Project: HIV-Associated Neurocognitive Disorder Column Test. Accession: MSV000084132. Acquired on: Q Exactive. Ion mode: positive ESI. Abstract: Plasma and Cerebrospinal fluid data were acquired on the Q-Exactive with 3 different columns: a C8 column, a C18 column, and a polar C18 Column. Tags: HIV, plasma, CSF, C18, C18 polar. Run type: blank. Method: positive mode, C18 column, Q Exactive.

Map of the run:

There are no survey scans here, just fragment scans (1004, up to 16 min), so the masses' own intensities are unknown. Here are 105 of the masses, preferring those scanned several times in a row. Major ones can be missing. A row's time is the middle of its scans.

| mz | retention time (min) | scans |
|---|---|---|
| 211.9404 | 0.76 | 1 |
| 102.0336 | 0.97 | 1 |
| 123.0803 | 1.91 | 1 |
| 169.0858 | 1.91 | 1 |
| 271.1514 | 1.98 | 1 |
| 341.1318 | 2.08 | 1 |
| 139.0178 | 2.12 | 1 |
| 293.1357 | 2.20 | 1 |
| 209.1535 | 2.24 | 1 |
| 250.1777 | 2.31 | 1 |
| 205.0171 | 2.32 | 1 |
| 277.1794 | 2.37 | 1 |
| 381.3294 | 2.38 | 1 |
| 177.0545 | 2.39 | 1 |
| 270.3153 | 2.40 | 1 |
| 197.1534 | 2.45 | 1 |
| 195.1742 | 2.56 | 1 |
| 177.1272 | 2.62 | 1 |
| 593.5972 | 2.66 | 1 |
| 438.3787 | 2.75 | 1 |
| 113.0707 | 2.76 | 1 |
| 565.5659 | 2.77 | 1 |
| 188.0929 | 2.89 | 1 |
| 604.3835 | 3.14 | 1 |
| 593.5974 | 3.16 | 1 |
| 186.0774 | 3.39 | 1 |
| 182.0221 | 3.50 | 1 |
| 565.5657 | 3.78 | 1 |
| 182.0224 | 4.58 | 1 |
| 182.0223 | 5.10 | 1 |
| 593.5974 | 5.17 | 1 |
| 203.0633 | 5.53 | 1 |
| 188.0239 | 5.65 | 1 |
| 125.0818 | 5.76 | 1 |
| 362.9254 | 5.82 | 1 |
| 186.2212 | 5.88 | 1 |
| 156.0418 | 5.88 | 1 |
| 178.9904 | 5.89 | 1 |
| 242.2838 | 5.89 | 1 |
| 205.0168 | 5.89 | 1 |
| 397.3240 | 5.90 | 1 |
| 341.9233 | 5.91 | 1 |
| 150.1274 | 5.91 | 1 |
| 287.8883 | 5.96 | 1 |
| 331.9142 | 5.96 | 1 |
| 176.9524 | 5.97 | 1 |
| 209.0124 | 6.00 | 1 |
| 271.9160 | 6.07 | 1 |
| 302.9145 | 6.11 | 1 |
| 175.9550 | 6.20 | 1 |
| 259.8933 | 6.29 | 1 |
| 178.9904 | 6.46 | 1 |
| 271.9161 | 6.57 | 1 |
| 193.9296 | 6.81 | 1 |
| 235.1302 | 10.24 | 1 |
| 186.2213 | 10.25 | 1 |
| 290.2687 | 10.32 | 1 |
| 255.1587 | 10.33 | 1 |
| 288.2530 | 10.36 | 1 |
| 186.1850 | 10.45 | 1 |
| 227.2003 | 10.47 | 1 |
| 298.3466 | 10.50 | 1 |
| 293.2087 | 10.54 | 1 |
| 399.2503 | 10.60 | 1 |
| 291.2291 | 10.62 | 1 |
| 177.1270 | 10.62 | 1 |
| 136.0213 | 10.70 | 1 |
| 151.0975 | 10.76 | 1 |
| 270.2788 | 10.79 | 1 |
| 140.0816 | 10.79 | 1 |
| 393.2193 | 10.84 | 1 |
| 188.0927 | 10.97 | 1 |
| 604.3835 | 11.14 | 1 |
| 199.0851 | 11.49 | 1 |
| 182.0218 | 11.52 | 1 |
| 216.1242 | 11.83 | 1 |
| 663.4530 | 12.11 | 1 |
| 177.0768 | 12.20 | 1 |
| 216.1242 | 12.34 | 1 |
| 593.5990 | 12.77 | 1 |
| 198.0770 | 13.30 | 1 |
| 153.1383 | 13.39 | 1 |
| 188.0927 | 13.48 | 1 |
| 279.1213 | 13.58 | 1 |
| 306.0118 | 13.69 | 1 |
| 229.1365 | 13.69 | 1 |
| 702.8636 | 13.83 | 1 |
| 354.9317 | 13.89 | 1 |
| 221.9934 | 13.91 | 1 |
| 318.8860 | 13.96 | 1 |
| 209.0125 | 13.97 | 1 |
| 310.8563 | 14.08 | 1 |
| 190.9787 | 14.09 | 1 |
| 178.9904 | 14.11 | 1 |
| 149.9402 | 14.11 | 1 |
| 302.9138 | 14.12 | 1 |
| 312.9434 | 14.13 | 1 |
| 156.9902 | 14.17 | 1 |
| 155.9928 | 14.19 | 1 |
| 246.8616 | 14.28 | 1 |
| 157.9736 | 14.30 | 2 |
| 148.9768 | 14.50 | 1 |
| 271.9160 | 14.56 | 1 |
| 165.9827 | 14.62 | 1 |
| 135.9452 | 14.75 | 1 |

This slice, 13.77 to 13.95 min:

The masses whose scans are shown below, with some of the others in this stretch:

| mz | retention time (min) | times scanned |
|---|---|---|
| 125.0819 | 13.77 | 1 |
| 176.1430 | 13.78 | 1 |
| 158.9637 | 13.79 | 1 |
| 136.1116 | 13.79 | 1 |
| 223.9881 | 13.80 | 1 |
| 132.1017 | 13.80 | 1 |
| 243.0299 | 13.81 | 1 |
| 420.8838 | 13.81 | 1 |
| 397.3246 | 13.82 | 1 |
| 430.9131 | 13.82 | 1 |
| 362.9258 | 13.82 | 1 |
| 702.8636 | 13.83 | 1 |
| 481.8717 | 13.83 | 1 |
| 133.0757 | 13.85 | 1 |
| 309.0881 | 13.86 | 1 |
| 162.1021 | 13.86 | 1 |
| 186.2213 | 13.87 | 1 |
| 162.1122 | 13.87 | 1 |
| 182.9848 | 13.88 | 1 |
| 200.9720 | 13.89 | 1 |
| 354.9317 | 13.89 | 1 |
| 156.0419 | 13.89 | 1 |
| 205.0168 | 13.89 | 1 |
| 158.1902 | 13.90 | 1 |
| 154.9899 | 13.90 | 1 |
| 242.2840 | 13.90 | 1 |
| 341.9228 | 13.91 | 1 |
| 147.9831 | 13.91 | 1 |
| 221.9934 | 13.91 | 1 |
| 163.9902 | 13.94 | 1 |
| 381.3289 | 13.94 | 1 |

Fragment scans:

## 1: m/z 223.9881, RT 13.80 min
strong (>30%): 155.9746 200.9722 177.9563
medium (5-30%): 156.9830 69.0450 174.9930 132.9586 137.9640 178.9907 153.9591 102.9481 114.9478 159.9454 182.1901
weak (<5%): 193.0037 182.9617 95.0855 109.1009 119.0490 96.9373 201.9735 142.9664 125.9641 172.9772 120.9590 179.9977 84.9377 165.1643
Likely inorganic or metal-containing ion. Estimated probability 0.80.

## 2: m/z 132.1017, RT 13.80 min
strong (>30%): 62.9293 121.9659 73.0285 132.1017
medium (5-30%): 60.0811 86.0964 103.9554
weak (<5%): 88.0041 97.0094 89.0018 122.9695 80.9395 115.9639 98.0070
Ion C6H14NO2+, likely [M]+ of C6H14NO2; structure open. Some main peaks are unassigned, so the spectrum may be mixed.

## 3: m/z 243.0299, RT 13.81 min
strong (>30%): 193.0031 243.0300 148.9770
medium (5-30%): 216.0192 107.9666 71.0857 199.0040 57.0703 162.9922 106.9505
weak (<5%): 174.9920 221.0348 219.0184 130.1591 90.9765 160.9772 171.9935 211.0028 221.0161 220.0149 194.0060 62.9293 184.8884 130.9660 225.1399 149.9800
Likely metal adduct ion. Estimated probability 0.58.

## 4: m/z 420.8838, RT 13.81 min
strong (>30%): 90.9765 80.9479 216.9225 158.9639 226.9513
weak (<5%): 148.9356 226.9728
Likely inorganic or metal-containing ion. Estimated probability 0.80.

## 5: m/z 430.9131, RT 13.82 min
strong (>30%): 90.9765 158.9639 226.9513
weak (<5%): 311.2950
Likely salt cluster ion. Estimated probability 0.84.

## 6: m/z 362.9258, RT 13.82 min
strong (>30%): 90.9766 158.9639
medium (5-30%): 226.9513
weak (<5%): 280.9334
Likely salt cluster ion. Estimated probability 0.94.

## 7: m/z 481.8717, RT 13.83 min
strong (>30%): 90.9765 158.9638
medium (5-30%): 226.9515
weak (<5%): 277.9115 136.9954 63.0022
Likely inorganic or metal-containing ion. Estimated probability 0.80.

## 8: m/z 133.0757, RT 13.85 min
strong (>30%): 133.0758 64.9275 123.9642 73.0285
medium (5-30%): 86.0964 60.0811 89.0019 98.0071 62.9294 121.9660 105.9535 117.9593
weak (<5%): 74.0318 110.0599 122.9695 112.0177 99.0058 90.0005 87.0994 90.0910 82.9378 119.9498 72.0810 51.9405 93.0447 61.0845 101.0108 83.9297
Low-mass fragments fit 60.0811 C3H10N+.

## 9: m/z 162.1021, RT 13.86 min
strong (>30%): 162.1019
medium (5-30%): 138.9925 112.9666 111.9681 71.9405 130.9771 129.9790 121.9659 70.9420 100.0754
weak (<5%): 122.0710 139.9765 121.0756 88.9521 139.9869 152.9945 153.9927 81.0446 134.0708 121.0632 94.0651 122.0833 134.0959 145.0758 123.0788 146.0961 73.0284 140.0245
Ion formula probably C9H12N3+. The call may need more than this one scan.

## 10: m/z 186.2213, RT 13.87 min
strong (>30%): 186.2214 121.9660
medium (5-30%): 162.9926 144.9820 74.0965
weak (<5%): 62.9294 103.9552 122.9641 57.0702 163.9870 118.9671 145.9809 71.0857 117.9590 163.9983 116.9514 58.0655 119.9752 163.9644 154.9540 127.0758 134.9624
Ion formula probably C12H28N+.

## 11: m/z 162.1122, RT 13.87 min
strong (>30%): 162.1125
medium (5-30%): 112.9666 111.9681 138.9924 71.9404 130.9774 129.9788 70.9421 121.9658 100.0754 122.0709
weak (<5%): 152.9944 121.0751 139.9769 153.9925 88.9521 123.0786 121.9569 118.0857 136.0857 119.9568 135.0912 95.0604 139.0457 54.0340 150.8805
Ion formula probably C7H16NO3+.

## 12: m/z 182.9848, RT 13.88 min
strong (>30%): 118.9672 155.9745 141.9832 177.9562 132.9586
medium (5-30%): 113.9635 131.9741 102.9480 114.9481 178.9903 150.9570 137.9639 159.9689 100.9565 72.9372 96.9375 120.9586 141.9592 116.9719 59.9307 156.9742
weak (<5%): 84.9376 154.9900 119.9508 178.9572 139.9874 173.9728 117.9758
Likely inorganic or metal-containing ion. Estimated probability 0.80.

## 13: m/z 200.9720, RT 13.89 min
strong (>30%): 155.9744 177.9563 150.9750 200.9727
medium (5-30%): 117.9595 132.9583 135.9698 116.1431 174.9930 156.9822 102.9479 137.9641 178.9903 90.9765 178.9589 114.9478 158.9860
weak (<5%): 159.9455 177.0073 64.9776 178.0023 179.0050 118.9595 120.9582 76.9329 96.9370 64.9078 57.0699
Likely inorganic or metal-containing ion. Estimated probability 0.80.

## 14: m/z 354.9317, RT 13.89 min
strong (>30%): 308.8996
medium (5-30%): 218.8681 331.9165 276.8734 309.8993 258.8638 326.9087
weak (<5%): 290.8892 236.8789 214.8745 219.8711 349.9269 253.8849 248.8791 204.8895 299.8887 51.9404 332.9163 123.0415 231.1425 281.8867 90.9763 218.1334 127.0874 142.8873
Likely inorganic or metal-containing ion. Estimated probability 0.80.

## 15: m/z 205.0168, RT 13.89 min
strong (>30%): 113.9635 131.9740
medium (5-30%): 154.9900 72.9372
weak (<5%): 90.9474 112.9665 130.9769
Likely inorganic or metal-containing ion. Estimated probability 0.80.

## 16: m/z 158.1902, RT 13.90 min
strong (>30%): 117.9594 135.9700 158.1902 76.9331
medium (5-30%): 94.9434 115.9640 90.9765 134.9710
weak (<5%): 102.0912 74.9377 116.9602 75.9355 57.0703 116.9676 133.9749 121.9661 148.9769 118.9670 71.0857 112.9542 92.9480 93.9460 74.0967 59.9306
Ion formula probably C10H24N+. Some main peaks are unassigned, so the spectrum may be mixed.

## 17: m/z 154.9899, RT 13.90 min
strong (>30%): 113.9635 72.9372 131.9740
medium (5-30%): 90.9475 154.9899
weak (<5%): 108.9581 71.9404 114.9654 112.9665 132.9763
Likely inorganic or metal-containing ion. Estimated probability 0.80.

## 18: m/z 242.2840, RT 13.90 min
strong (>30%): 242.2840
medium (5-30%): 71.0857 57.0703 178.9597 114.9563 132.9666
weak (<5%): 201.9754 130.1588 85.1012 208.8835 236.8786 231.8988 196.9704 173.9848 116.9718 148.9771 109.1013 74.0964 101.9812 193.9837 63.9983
Composition C16H36N+; not identified further.

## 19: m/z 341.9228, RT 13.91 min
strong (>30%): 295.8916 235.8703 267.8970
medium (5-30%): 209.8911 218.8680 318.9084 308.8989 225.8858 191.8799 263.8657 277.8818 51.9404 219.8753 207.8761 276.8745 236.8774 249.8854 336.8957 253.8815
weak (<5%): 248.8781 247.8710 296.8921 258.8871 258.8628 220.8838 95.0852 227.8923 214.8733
Likely inorganic or metal-containing ion. Estimated probability 0.80.

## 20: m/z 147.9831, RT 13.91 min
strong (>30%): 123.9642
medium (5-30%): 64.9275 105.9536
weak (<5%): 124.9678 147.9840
Likely inorganic or metal-containing ion. Estimated probability 0.80.

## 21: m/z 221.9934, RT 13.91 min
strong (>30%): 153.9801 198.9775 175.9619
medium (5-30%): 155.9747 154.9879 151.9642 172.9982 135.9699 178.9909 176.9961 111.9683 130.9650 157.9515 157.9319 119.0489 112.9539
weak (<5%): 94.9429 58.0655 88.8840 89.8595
Likely inorganic or metal-containing ion. Estimated probability 0.65.

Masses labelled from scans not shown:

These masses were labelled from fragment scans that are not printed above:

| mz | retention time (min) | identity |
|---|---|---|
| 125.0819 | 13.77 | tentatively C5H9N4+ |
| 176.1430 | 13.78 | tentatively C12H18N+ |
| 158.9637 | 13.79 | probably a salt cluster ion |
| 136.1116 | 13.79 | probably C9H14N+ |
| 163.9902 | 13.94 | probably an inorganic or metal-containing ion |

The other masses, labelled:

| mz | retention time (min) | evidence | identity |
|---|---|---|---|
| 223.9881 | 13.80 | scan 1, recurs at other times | probably an inorganic or metal-containing ion (perhaps background, or a peak's tail) |
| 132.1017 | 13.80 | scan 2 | probably C6H14NO2 [M]+ (the spectrum may be mixed) |
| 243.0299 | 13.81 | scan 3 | probably a metal adduct ion |
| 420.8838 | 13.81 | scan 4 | probably an inorganic or metal-containing ion |
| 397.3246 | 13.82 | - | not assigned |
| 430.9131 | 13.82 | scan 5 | probably a salt cluster ion |
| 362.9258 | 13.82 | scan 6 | probably a salt cluster ion |
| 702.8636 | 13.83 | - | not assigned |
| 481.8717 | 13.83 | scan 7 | probably an inorganic or metal-containing ion |
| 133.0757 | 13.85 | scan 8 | not assigned |
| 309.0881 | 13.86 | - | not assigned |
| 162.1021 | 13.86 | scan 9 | tentatively C9H12N3+ |
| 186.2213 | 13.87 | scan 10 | tentatively C12H28N+ |
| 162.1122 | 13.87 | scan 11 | tentatively C7H16NO3+ |
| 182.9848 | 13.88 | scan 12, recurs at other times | probably an inorganic or metal-containing ion (perhaps background, or a peak's tail) |
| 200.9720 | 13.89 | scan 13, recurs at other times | probably an inorganic or metal-containing ion (perhaps background, or a peak's tail) |
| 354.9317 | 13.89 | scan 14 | probably an inorganic or metal-containing ion |
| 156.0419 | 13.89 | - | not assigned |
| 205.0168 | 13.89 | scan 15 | probably an inorganic or metal-containing ion |
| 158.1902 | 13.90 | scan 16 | tentatively C10H24N+ (the spectrum may be mixed) |
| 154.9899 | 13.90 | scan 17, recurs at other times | probably an inorganic or metal-containing ion (perhaps background, or a peak's tail) |
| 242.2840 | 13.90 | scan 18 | probably C16H36N+ |
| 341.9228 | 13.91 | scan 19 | probably an inorganic or metal-containing ion |
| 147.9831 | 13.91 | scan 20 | probably an inorganic or metal-containing ion |
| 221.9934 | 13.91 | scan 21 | probably an inorganic or metal-containing ion |
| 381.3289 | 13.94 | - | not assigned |